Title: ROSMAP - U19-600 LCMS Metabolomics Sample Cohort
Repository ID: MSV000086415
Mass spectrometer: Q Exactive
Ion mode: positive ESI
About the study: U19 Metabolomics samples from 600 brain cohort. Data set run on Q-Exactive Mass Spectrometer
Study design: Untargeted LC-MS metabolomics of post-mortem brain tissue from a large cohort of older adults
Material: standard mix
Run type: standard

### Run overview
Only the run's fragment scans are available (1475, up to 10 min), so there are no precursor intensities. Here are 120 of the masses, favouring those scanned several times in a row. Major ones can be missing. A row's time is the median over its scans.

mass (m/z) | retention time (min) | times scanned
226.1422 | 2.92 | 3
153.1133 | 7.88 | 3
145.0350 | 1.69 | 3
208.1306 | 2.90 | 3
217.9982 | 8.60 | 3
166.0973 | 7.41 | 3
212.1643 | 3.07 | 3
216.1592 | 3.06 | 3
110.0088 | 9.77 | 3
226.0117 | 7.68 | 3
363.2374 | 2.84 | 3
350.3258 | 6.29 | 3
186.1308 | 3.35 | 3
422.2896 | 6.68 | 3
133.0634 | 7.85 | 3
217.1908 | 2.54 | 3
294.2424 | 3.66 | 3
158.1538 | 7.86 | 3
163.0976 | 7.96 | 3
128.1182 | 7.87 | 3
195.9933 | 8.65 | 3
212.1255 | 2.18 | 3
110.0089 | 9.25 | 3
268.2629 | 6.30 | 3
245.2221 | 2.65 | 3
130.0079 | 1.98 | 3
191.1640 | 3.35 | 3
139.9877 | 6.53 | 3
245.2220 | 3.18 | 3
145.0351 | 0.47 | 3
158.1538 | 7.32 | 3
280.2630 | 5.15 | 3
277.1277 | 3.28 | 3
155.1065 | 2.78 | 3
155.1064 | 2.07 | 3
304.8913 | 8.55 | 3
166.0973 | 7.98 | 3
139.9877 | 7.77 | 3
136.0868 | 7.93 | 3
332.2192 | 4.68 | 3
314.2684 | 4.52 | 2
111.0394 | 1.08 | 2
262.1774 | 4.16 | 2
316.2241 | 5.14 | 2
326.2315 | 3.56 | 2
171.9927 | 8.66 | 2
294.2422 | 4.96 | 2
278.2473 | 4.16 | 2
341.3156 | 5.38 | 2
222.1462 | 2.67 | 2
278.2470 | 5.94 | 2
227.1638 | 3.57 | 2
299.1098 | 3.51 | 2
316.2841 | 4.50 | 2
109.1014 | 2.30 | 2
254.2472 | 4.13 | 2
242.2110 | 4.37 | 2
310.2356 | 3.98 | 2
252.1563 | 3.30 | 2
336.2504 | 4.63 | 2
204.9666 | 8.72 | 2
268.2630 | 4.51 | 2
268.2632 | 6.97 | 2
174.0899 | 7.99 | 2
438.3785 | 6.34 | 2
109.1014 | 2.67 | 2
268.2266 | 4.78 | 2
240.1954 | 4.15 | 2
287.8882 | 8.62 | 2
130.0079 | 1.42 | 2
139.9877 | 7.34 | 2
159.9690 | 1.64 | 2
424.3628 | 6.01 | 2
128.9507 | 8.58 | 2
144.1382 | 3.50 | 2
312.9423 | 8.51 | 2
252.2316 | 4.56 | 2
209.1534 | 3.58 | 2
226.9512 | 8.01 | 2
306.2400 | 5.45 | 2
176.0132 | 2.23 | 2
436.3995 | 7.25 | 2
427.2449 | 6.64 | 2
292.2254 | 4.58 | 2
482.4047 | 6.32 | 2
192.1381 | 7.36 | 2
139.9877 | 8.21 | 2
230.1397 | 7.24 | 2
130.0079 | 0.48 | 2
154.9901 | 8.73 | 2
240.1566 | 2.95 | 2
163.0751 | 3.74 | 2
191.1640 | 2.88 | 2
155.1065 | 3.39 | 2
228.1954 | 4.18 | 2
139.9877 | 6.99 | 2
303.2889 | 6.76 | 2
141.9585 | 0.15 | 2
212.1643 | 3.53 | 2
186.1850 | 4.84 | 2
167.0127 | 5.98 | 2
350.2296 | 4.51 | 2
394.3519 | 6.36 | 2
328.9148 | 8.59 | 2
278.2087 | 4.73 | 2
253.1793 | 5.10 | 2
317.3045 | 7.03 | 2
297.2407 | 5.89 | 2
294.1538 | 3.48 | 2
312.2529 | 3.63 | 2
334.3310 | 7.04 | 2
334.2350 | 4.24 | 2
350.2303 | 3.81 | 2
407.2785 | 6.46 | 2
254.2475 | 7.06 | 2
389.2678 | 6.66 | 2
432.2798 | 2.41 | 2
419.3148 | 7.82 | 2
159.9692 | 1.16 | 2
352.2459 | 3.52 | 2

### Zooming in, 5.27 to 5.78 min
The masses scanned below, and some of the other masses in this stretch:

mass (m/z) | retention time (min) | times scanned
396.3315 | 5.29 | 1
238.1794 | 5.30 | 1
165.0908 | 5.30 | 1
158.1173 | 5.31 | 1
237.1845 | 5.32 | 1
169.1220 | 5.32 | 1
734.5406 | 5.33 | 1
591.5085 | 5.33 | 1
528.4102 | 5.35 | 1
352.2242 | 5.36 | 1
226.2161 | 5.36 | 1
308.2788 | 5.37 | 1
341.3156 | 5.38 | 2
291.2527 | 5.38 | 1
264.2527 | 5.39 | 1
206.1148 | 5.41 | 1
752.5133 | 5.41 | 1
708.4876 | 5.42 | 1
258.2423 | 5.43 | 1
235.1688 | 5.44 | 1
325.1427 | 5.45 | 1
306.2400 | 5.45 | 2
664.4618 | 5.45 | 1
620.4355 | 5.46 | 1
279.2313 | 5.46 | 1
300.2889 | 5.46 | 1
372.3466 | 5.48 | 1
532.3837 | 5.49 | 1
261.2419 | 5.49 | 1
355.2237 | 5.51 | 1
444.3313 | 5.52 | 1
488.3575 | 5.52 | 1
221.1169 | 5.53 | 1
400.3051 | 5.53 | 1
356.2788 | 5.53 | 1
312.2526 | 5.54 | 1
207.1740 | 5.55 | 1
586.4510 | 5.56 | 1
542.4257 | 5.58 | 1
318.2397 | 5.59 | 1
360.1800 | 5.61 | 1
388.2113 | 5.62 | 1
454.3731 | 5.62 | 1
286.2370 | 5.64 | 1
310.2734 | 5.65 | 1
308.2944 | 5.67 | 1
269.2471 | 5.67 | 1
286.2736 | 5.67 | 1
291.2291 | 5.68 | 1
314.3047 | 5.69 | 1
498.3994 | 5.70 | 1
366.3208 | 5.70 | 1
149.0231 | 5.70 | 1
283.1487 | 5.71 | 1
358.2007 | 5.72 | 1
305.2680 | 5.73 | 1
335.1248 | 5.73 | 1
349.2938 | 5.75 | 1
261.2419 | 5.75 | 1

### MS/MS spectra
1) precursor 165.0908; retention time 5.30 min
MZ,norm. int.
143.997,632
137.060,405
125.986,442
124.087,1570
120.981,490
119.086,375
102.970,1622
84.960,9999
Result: Likely formula C10H12O2 ([M+H]+, ion C10H13O2+). Some main peaks are unassigned, so the spectrum may be mixed.

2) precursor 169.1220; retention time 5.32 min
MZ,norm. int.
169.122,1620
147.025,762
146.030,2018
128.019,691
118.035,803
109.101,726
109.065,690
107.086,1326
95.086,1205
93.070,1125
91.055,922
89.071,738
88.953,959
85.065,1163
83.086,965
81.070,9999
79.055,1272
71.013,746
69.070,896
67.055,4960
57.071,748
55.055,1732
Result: The ion is C10H17O2+. (p = 1.00).
Peak formulas, by exact mass:
- 55.055 = C4H7+
- 57.071 = C4H9+
- 67.055 = C5H7+
- 69.070 = C5H9+
- 71.013 = C3H3O2+ (loss of C7H14)
- 79.055 = C6H7+ (loss of C4H10O2)
- 81.070 = C6H9+ (loss of C4H8O2)
- 83.086 = C6H11+ (loss of C4H6O2)
- 85.065 = C5H9O+ (loss of C5H8O)
- 91.055 = C7H7+
- 93.070 = C7H9+ (loss of C3H8O2)
- 95.086 = C7H11+ (loss of C3H6O2)
- 107.086 = C8H11+ (loss of C2H6O2)
- 109.065 = C7H9O+ (loss of C3H8O)
- 109.101 = C8H13+ (loss of C2H4O2)
- 169.122 = C10H17O2+ (precursor)

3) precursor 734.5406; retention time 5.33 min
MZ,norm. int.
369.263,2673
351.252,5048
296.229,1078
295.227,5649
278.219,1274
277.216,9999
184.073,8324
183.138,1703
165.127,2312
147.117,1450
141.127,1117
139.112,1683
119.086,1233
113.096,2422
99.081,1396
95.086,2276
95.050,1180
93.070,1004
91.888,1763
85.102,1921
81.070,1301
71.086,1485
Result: Low-mass fragments fit 165.127 C11H17O+, 147.117 C11H15+, 139.112 C9H15O+, 119.086 C9H11+, 113.096 C7H13O+, 99.081 C6H11O+, 95.086 C7H11+, 95.050 C6H7O+, 93.070 C7H9+, 85.102 C6H13+, 81.070 C6H9+, 71.086 C5H11+.

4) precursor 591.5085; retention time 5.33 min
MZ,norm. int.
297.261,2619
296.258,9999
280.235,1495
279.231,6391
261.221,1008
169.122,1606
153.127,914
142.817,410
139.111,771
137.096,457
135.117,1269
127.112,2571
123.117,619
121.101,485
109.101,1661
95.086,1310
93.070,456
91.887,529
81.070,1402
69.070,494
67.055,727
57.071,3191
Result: Best ion formula, uncertain: C36H67N2O4+. (p = 0.50).
Peak formulas, by exact mass:
- 57.071 = C4H9+
- 67.055 = C5H7+
- 69.070 = C5H9+
- 81.070 = C6H9+
- 93.070 = C7H9+
- 95.086 = C7H11+
- 109.101 = C8H13+
- 121.101 = C9H13+
- 123.117 = C9H15+
- 127.112 = C8H15O+
- 135.117 = C10H15+
- 137.096 = C9H13O+
- 139.111 = C9H15O+
- 153.127 = C10H17O+
- 169.122 = C10H17O2+
- 261.221 = C18H29O+
- 279.231 = C18H31O2+
- 296.258 = C18H34NO2+

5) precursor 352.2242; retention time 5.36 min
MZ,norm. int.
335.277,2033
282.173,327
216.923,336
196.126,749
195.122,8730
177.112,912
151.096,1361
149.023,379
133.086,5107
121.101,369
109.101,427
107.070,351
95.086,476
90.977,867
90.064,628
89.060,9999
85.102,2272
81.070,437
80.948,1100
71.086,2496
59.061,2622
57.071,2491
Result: The ion is C18H35KNO3+. This ion alone may not settle the call. (p = 0.93).
Peak formulas, by exact mass:
- 57.071 = C4H9+
- 71.086 = C5H11+
- 81.070 = C6H9+
- 85.102 = C6H13+
- 95.086 = C7H11+
- 109.101 = C8H13+

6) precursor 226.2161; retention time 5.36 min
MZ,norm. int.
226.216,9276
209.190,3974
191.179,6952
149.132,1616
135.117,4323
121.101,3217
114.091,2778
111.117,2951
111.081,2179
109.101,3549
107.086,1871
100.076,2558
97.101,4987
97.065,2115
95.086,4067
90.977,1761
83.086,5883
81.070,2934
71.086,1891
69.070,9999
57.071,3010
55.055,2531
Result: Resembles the [M+H]+ spectrum of FA 18:1 amide (m/z 282.2791); the precursor differs by -C4H8. So [M+H]+ of C14H27NO. Probably C4H8 fewer (shorter chain); the site is not known.
Peak formulas, by exact mass:
- 55.055 = C4H7+
- 57.071 = C4H9+
- 69.070 = C5H9+
- 71.086 = C5H11+
- 81.070 = C6H9+
- 83.086 = C6H11+
- 95.086 = C7H11+
- 97.065 = C6H9O+
- 97.101 = C7H13+
- 100.076 = C5H10NO+
- 107.086 = C8H11+
- 109.101 = C8H13+
- 111.081 = C7H11O+
- 111.117 = C8H15+
- 114.091 = C6H12NO+
- 121.101 = C9H13+
- 149.132 = C11H17+
- 191.179 = C14H23+ (loss of H2O + NH3)
- 209.190 = C14H25O+ (loss of NH3)
- 226.216 = C14H28NO+ (precursor)

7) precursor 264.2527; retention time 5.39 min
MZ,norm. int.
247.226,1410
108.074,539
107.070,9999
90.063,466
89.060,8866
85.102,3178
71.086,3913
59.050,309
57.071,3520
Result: Likely formula C14H30O3 ([M+NH4]+, ion C14H34NO3+). (p = 0.97).
Peak formulas, by exact mass:
- 57.071 = C4H9+
- 71.086 = C5H11+
- 85.102 = C6H13+
- 107.070 = C4H11O3+
- 247.226 = C14H31O3+ (loss of NH3)
Structure candidates for C14H30O3 [M+NH4]+, most likely first:
- 2-(2-decoxyethoxy)ethanol, CCCCCCCCCCOCCOCCO, p=24%
- 2-[2-(8-methylnonoxy)ethoxy]ethanol, CC(C)CCCCCCCOCCOCCO, p=8%
- 2-[2-(7-methylnonoxy)ethoxy]ethanol, CCC(C)CCCCCCOCCOCCO, p=4%
- other, p=64%

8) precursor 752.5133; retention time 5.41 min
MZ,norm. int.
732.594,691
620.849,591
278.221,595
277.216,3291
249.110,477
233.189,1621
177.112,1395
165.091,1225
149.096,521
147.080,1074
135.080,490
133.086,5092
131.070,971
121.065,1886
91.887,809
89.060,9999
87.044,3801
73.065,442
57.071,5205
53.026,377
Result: Likely CC(C)(C)CC(C)(C)c1ccc(OCCOCCOCCOCCOCCOCCOCCOCCOCCOCCOCCOCCO)cc1 (C38H70O13, [M+NH4]+). (p = 0.75). Class: Benzene and substituted derivatives.
Peak formulas, by exact mass:
- 57.071 = C4H9+ (piece *C(C)(C)C)
- 73.065 = C4H9O+
- 87.044 = C4H7O2+
- 89.060 = C4H9O2+ (piece *CCOCCO)
- 121.065 = C8H9O+
- 131.070 = C6H11O3+
- 133.086 = C6H13O3+ (piece *CCOCCOCCO)
- 135.080 = C9H11O+
- 147.080 = C10H11O+
- 149.096 = C10H13O+
- 165.091 = C10H13O2+
- 177.112 = C8H17O4+ (piece *CCOCCOCCOCCO)
- 277.216 = C18H29O2+ (piece *CCOCCOc1ccc(C(C)(C)CC(C)(C)C)cc1)
Structure candidates for C38H70O13 [M+NH4]+, most likely first:
- CC(C)(C)CC(C)(C)c1ccc(OCCOCCOCCOCCOCCOCCOCCOCCOCCOCCOCCOCCO)cc1, p=75%
- CCCCCCCCc1ccc(OCCOCCOCCOCCOCCOCCOCCOCCOCCOCCOCCOCCO)cc1, p=4%
- other, p=21%

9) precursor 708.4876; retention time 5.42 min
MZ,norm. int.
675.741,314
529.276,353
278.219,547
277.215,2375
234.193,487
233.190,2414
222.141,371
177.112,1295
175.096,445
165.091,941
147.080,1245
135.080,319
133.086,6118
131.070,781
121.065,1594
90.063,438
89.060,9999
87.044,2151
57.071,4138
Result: Likely Octoxynol-11, CC(C)(C)CC(C)(C)c1ccc(OCCOCCOCCOCCOCCOCCOCCOCCOCCOCCOCCO)cc1 (C36H66O12, [M+NH4]+). (p = 0.75).
Peak formulas, by exact mass:
- 57.071 = C4H9+ (piece *C(C)(C)C)
- 87.044 = C4H7O2+
- 89.060 = C4H9O2+ (piece *CCOCCO)
- 121.065 = C8H9O+
- 131.070 = C6H11O3+
- 133.086 = C6H13O3+ (piece *CCOCCOCCO)
- 147.080 = C10H11O+
- 165.091 = C10H13O2+
- 175.096 = C8H15O4+
- 177.112 = C8H17O4+ (piece *CCOCCOCCOCCO)
- 233.190 = C16H25O+ (piece *CCOc1ccc(C(C)(C)CC(C)(C)C)cc1)
Structure candidates for C36H66O12 [M+NH4]+, most likely first:
- Octoxynol-11, CC(C)(C)CC(C)(C)c1ccc(OCCOCCOCCOCCOCCOCCOCCOCCOCCOCCOCCO)cc1, p=75%
- CCCCCCCCc1ccc(OCCOCCOCCOCCOCCOCCOCCOCCOCCOCCOCCO)cc1, p=3%
- other, p=22%

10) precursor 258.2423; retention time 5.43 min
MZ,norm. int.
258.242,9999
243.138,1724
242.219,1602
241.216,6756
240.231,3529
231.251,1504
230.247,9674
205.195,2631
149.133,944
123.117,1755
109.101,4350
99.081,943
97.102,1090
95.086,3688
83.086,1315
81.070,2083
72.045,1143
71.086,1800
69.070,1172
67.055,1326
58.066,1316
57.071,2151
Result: The ion is C15H32NO2+. (p = 1.00).
Peak formulas, by exact mass:
- 57.071 = C4H9+
- 67.055 = C5H7+
- 69.070 = C5H9+
- 71.086 = C5H11+
- 81.070 = C6H9+
- 83.086 = C6H11+
- 95.086 = C7H11+
- 97.102 = C7H13+
- 99.081 = C6H11O+
- 109.101 = C8H13+
- 123.117 = C9H15+
- 205.195 = C15H25+ (loss of 2 H2O + NH3)
- 230.247 = C14H32NO+ (loss of CO)
- 241.216 = C15H29O2+ (loss of NH3)
- 258.242 = C15H32NO2+ (precursor)

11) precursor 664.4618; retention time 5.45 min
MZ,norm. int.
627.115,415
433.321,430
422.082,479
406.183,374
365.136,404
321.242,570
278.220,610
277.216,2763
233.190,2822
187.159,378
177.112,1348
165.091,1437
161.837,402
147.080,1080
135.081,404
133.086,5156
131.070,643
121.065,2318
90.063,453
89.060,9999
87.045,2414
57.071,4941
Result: Likely formula C34H62O11 ([M+NH4]+, ion C34H66NO11+). (p = 0.97).
Peak formulas, by exact mass:
- 57.071 = C4H9+
- 87.045 = C4H7O2+
- 89.060 = C4H9O2+
- 121.065 = C8H9O+
- 131.070 = C6H11O3+
- 133.086 = C6H13O3+
- 135.081 = C9H11O+
- 147.080 = C10H11O+
- 165.091 = C10H13O2+
- 177.112 = C8H17O4+
- 233.190 = C16H25O+
- 277.216 = C18H29O2+
- 321.242 = C20H33O3+
Structure candidates for C34H62O11 [M+NH4]+, most likely first:
- Oxtoxynol-10, CC(C)(C)CC(C)(C)c1ccc(OCCOCCOCCOCCOCCOCCOCCOCCOCCOCCO)cc1, p=48%
- CCCCCCCCc1ccc(OCCOCCOCCOCCOCCOCCOCCOCCOCCOCCO)cc1, p=10%
- other, p=42%

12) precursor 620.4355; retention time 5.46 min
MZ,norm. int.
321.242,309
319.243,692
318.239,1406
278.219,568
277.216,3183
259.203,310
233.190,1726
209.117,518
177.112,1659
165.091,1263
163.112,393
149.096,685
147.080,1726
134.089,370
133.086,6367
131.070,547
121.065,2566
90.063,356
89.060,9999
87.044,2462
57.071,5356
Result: Likely formula C32H58O10 ([M+NH4]+, ion C32H62NO10+). (p = 0.97).
Peak formulas, by exact mass:
- 57.071 = C4H9+
- 87.044 = C4H7O2+
- 89.060 = C4H9O2+
- 121.065 = C8H9O+
- 131.070 = C6H11O3+
- 133.086 = C6H13O3+
- 147.080 = C10H11O+
- 149.096 = C10H13O+
- 165.091 = C10H13O2+
- 177.112 = C8H17O4+
- 209.117 = C12H17O3+
- 233.190 = C16H25O+
- 277.216 = C18H29O2+
Structure candidates for C32H58O10 [M+NH4]+, most likely first:
- Igepal CA, CC(C)(C)CC(C)(C)c1ccc(OCCOCCOCCOCCOCCOCCOCCOCCOCCO)cc1, p=48%
- CCCCCCCCc1ccc(OCCOCCOCCOCCOCCOCCOCCOCCOCCO)cc1, p=10%
- other, p=42%

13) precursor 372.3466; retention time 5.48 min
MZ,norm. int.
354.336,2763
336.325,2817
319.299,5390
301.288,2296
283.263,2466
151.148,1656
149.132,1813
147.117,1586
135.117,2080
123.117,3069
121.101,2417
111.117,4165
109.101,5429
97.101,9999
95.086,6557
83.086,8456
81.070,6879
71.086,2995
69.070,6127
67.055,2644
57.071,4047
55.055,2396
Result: Level 3: related to FA 22:1 amide, with +H2O2 (+34.0055 Da). Ion C22H46NO3+, neutral C22H45NO3. The formula is firmer than the structure.
Peak formulas, by exact mass:
- 55.055 = C4H7+
- 57.071 = C4H9+
- 67.055 = C5H7+
- 69.070 = C5H9+
- 71.086 = C5H11+
- 81.070 = C6H9+
- 83.086 = C6H11+
- 95.086 = C7H11+
- 97.101 = C7H13+
- 109.101 = C8H13+
- 111.117 = C8H15+
- 121.101 = C9H13+
- 123.117 = C9H15+
- 135.117 = C10H15+
- 149.132 = C11H17+

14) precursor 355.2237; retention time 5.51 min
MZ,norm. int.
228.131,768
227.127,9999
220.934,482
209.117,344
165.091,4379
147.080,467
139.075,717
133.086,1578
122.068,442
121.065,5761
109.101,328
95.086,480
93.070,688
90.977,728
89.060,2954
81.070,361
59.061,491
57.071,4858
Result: Best ion formula, uncertain: C16H36O6P+. This spectrum alone may not be enough to confirm it. (p = 0.60).
Peak formulas, by exact mass:
- 57.071 = C4H9+
- 89.060 = C4H9O2+
- 93.070 = C7H9+
- 95.086 = C7H11+
- 121.065 = C8H9O+
- 133.086 = C6H13O3+
- 139.075 = C8H11O2+
- 147.080 = C10H11O+
- 165.091 = C10H13O2+

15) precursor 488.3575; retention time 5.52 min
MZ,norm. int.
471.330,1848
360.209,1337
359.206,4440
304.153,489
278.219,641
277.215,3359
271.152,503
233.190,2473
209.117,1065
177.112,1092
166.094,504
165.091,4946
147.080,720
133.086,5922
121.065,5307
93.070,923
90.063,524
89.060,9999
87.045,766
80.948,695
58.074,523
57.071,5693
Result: Likely CC(C)(C)CC(C)(C)c1ccc(OCCOCCOCCOCCOCCOCCO)cc1 (C26H46O7, [M+NH4]+). (p = 0.77).
Peak formulas, by exact mass:
- 57.071 = C4H9+ (piece *C(C)(C)C)
- 87.045 = C4H7O2+
- 93.070 = C7H9+
- 121.065 = C8H9O+
- 147.080 = C10H11O+
- 165.091 = C10H13O2+
- 209.117 = C12H17O3+
- 233.190 = C16H25O+ (piece *CCOc1ccc(C(C)(C)CC(C)(C)C)cc1)
- 359.206 = C18H31O7+ (piece *c1ccc(OCCOCCOCCOCCOCCOCCO)cc1)
Structure candidates for C26H46O7 [M+NH4]+, most likely first:
- CC(C)(C)CC(C)(C)c1ccc(OCCOCCOCCOCCOCCOCCO)cc1, p=77%
- other, p=23%

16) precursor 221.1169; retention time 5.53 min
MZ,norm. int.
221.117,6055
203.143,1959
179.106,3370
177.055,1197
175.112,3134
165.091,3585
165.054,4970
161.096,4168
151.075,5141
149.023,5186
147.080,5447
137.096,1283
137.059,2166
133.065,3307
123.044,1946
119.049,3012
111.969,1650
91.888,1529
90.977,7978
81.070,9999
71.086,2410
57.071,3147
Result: Likely formula C13H16O3 ([M+H]+, ion C13H17O3+). (p = 0.95).
Peak formulas, by exact mass:
- 57.071 = C4H9+
- 71.086 = C5H11+
- 81.070 = C6H9+
- 119.049 = C8H7O+
- 123.044 = C7H7O2+ (loss of C6H10O)
- 133.065 = C9H9O+ (loss of C4H8O2)
- 137.059 = C8H9O2+ (loss of C5H8O)
- 137.096 = C9H13O+ (loss of C4H4O2)
- 147.080 = C10H11O+ (loss of C3H6O2)
- 149.023 = C8H5O3+ (loss of C5H12)
- 151.075 = C9H11O2+ (loss of C4H6O)
- 161.096 = C11H13O+ (loss of C2H4O2)
- 165.054 = C9H9O3+ (loss of C4H8)
- 165.091 = C10H13O2+ (loss of C3H4O)
- 175.112 = C12H15O+ (loss of CH2O2)
- 177.055 = C10H9O3+ (loss of C3H8)
- 179.106 = C11H15O2+ (loss of C2H2O)
- 221.117 = C13H17O3+ (precursor)
Structure candidates for C13H16O3 [M+H]+, most likely first:
- (3-formylphenyl) 4-methylpentanoate, CC(C)CCC(=O)Oc1cccc(C=O)c1, p=8%
- (3-formylphenyl) hexanoate, CCCCCC(=O)Oc1cccc(C=O)c1, p=4%
- other, p=88%

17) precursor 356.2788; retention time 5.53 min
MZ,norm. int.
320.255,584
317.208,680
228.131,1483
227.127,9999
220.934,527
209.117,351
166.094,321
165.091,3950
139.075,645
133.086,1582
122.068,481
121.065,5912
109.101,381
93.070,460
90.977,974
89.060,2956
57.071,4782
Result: Likely CC(C)(C)CC(C)(C)c1ccc(OCCOCCOCCO)cc1 (C20H34O4, [M+NH4]+). (p = 0.72).
Peak formulas, by exact mass:
- 57.071 = C4H9+ (piece *C(C)(C)C)
- 93.070 = C7H9+
- 121.065 = C8H9O+
- 139.075 = C8H11O2+
- 165.091 = C10H13O2+
- 227.127 = C12H19O4+ (piece *c1ccc(OCCOCCOCCO)cc1)
Structure candidates for C20H34O4 [M+NH4]+, most likely first:
- CC(C)(C)CC(C)(C)c1ccc(OCCOCCOCCO)cc1, p=72%
- other, p=28%

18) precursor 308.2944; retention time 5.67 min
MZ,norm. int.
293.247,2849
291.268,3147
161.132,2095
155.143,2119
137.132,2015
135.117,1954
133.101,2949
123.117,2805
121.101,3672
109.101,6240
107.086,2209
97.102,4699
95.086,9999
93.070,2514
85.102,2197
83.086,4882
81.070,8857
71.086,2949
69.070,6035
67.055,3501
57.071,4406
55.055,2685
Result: Tentatively the lipid FA 20:2 amide (C20H37NO, [M+H]+). (p = 0.58).
Peak formulas, by exact mass:
- 55.055 = C4H7+
- 57.071 = C4H9+
- 67.055 = C5H7+
- 69.070 = C5H9+
- 71.086 = C5H11+
- 81.070 = C6H9+
- 83.086 = C6H11+
- 85.102 = C6H13+
- 93.070 = C7H9+
- 95.086 = C7H11+
- 97.102 = C7H13+
- 107.086 = C8H11+
- 109.101 = C8H13+
- 121.101 = C9H13+
- 123.117 = C9H15+
- 133.101 = C10H13+
- 135.117 = C10H15+
- 137.132 = C10H17+
- 155.143 = C10H19O+
- 161.132 = C12H17+
- 291.268 = C20H35O+ (loss of NH3)

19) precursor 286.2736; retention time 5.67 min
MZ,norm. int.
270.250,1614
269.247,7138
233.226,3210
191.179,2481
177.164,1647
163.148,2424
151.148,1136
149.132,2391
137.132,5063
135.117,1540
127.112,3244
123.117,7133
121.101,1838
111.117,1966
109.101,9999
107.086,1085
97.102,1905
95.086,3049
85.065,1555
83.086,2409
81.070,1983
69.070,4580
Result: Likely formula C17H32O2 ([M+NH4]+, ion C17H36NO2+). (p = 0.96).
Peak formulas, by exact mass:
- 69.070 = C5H9+
- 81.070 = C6H9+
- 83.086 = C6H11+
- 85.065 = C5H9O+
- 95.086 = C7H11+
- 97.102 = C7H13+
- 107.086 = C8H11+
- 109.101 = C8H13+
- 111.117 = C8H15+
- 121.101 = C9H13+
- 123.117 = C9H15+
- 127.112 = C8H15O+
- 135.117 = C10H15+
- 137.132 = C10H17+
- 149.132 = C11H17+
- 151.148 = C11H19+
- 191.179 = C14H23+
- 233.226 = C17H29+ (loss of 2 H2O + NH3)
- 269.247 = C17H33O2+ (loss of NH3)

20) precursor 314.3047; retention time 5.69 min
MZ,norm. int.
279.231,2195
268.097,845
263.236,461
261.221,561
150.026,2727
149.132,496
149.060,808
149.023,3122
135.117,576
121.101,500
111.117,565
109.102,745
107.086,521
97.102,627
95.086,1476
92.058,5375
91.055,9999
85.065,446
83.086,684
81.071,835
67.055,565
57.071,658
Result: Best ion formula, uncertain: C19H40NO2+. Some main peaks are unassigned, so the spectrum may be mixed.

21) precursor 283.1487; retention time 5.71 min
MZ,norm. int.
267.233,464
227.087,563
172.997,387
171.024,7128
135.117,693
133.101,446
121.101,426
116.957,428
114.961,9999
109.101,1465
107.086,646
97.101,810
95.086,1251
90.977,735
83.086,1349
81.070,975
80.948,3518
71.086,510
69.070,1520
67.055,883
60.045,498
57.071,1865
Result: Likely formula C12H27O3PS ([M+H]+, ion C12H28O3PS+). (p = 0.77).
Peak formulas, by exact mass:
- 57.071 = C4H9+
- 67.055 = C5H7+
- 69.070 = C5H9+
- 71.086 = C5H11+
- 81.070 = C6H9+
- 83.086 = C6H11+
- 95.086 = C7H11+
- 97.101 = C7H13+
- 107.086 = C8H11+
- 109.101 = C8H13+
- 114.961 = H4O3PS+
- 121.101 = C9H13+
- 133.101 = C10H13+
- 135.117 = C10H15+
- 171.024 = C4H12O3PS+
- 227.087 = C8H20O3PS+ (loss of C4H8)

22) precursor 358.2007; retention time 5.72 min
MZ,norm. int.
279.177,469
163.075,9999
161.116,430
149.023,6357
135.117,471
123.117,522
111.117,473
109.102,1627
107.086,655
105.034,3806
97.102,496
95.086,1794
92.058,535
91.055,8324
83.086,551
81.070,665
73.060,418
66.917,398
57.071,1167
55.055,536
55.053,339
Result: Best ion formula, uncertain: C21H28NO4+. (p = 0.75).
Peak formulas, by exact mass:
- 55.055 = C4H7+
- 57.071 = C4H9+
- 81.070 = C6H9+
- 83.086 = C6H11+
- 91.055 = C7H7+
- 95.086 = C7H11+
- 97.102 = C7H13+
- 105.034 = C7H5O+
- 107.086 = C8H11+
- 109.102 = C8H13+
- 111.117 = C8H15+
- 123.117 = C9H15+
- 135.117 = C10H15+
- 149.023 = C8H5O3+
- 163.075 = C10H11O2+

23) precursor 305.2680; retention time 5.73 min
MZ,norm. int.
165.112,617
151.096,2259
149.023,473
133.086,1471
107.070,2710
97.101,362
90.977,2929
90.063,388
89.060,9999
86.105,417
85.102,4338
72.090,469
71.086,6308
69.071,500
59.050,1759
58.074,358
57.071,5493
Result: [M+H]+ of C17H36O4; a weak lead is 2-[2-(2-undecoxyethoxy)ethoxy]ethanol, CCCCCCCCCCCOCCOCCOCCO or something close to it. (p = 0.69). Class: Organooxygen compounds.
Peak formulas, by exact mass:
- 57.071 = C4H9+
- 59.050 = C3H7O+
- 69.071 = C5H9+
- 71.086 = C5H11+
- 85.102 = C6H13+
- 107.070 = C4H11O3+
- 151.096 = C6H15O4+
- 165.112 = C7H17O4+

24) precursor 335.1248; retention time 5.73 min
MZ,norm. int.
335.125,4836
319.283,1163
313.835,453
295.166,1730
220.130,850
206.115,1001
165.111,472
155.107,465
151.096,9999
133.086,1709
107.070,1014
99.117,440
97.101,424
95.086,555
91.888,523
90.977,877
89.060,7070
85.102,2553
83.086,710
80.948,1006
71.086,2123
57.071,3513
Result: The ion is C19H20NaO4+. This ion alone may not settle the call. (p = 0.97).
Peak formulas, by exact mass:
- 57.071 = C4H9+
- 71.086 = C5H11+
- 83.086 = C6H11+
- 85.102 = C6H13+
- 95.086 = C7H11+
- 97.101 = C7H13+
- 99.117 = C7H15+
- 107.070 = C4H11O3+
- 155.107 = C9H15O2+
- 335.125 = C19H20NaO4+ (precursor)

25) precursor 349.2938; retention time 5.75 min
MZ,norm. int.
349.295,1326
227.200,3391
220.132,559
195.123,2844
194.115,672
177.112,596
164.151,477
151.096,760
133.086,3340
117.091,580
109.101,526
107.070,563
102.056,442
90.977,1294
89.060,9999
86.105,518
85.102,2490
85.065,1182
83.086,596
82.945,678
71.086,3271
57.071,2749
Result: [M+H]+ of C19H40O5; a weak lead is 2-[2-[2-(2-undecoxyethoxy)ethoxy]ethoxy]ethanol, CCCCCCCCCCCOCCOCCOCCOCCO or something close to it. (p = 0.69).
Peak formulas, by exact mass:
- 57.071 = C4H9+
- 71.086 = C5H11+
- 83.086 = C6H11+
- 85.065 = C5H9O+
- 85.102 = C6H13+
- 107.070 = C4H11O3+
- 109.101 = C8H13+
- 117.091 = C6H13O2+
- 151.096 = C6H15O4+
- 195.123 = C8H19O5+
- 349.295 = C19H41O5+ (precursor)

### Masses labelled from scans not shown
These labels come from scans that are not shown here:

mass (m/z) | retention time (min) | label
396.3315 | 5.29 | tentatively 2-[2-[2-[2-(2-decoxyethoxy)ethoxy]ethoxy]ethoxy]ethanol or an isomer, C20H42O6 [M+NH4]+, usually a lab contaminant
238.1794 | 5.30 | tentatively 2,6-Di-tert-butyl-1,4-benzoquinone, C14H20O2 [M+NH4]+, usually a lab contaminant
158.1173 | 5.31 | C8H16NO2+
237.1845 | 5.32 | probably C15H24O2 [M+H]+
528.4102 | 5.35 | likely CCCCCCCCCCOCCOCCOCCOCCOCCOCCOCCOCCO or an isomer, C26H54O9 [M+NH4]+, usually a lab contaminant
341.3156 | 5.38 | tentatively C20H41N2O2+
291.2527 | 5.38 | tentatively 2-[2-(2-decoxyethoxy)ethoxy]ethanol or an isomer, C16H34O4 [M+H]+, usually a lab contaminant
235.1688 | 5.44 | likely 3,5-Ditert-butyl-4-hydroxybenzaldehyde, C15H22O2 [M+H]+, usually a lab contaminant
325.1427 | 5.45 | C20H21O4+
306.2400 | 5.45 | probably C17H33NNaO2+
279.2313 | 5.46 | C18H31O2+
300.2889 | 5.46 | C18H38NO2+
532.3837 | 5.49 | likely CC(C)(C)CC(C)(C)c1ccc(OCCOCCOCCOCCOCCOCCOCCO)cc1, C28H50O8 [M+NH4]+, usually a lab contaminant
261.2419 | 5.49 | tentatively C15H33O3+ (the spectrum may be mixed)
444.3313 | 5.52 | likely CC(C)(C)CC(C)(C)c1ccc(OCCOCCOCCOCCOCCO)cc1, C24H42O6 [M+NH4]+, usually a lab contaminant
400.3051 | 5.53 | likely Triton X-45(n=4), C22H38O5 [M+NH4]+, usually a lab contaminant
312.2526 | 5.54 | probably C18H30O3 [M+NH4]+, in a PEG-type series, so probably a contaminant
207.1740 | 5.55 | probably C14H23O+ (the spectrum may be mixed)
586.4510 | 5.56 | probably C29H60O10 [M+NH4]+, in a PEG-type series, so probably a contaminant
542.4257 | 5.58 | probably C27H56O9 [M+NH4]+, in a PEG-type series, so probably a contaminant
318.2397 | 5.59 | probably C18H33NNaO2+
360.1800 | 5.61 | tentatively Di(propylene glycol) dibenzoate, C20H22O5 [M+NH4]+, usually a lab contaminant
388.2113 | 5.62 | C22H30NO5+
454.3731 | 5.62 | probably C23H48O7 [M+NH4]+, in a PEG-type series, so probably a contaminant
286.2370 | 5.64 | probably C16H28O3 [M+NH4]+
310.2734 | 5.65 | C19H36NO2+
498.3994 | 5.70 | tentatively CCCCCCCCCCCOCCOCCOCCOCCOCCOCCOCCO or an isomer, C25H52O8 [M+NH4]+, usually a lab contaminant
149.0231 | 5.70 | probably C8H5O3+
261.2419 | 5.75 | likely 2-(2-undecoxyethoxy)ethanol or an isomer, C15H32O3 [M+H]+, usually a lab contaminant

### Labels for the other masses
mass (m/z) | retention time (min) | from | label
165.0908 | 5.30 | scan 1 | probably C10H12O2 [M+H]+ (the spectrum may be mixed)
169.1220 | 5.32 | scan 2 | C10H17O2+
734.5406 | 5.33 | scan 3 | unknown
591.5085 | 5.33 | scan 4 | tentatively C36H67N2O4+
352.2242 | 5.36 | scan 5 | probably C18H35KNO3+
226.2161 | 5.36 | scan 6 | probably C14H27NO [M+H]+
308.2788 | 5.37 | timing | probably [M+NH4]+ of the molecule that gives 291.2527 (tentatively 2-[2-(2-decoxyethoxy)ethoxy]ethanol or an isomer), usually a lab contaminant
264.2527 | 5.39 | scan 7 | probably C14H30O3 [M+NH4]+, in a PEG-type series, so probably a contaminant
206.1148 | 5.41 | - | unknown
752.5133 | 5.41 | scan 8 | likely CC(C)(C)CC(C)(C)c1ccc(OCCOCCOCCOCCOCCOCCOCCOCCOCCOCCOCCOCCO)cc1, C38H70O13 [M+NH4]+, usually a lab contaminant
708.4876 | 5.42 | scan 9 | likely Octoxynol-11, C36H66O12 [M+NH4]+, usually a lab contaminant
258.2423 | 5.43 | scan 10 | C15H32NO2+
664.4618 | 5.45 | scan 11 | probably C34H62O11 [M+NH4]+, in a PEG-type series, so probably a contaminant
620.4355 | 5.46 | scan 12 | probably C32H58O10 [M+NH4]+, in a PEG-type series, so probably a contaminant
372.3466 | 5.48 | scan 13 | C22H46NO3+
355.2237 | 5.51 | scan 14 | tentatively C16H36O6P+
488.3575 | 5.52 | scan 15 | likely CC(C)(C)CC(C)(C)c1ccc(OCCOCCOCCOCCOCCOCCO)cc1, C26H46O7 [M+NH4]+, usually a lab contaminant
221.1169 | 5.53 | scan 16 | probably C13H16O3 [M+H]+
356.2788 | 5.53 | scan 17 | likely CC(C)(C)CC(C)(C)c1ccc(OCCOCCOCCO)cc1, C20H34O4 [M+NH4]+, usually a lab contaminant
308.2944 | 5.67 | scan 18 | tentatively FA 20:2 amide, C20H37NO [M+H]+
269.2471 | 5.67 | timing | probably [M+H]+ of the molecule that gives 286.2736 (C17H32O2)
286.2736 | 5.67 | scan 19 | probably C17H32O2 [M+NH4]+
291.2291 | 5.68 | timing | probably [M+Na]+ of the molecule that gives 286.2736 (C17H32O2)
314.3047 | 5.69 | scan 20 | tentatively C19H40NO2+ (the spectrum may be mixed)
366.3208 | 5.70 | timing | probably [M+NH4]+ of the molecule that gives 349.2938 (C19H40O5), usually a lab contaminant
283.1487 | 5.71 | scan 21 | probably C12H27O3PS [M+H]+
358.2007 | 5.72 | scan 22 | tentatively C21H28NO4+
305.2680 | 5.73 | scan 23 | tentatively 2-[2-(2-undecoxyethoxy)ethoxy]ethanol or an isomer, C17H36O4 [M+H]+, usually a lab contaminant
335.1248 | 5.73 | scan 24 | probably C19H20NaO4+
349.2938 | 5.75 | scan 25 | tentatively 2-[2-[2-(2-undecoxyethoxy)ethoxy]ethoxy]ethanol or an isomer, C19H40O5 [M+H]+, usually a lab contaminant

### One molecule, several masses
- At 5.38 min, 2 masses probably come from one molecule, tentatively 2-[2-(2-decoxyethoxy)ethoxy]ethanol or an isomer (C16H34O4), usually a lab contaminant: 291.2527 [M+H]+ and 308.2788 [M+NH4]+.
- At 5.67 min, 3 masses probably come from one molecule, C17H32O2: 286.2736 [M+NH4]+, 269.2471 [M+H]+ and 291.2291 [M+Na]+.
- At 5.75 min, 2 masses probably come from one molecule, tentatively 2-[2-[2-(2-undecoxyethoxy)ethoxy]ethoxy]ethanol or an isomer (C19H40O5), usually a lab contaminant: 349.2938 [M+H]+ and 366.3208 [M+NH4]+.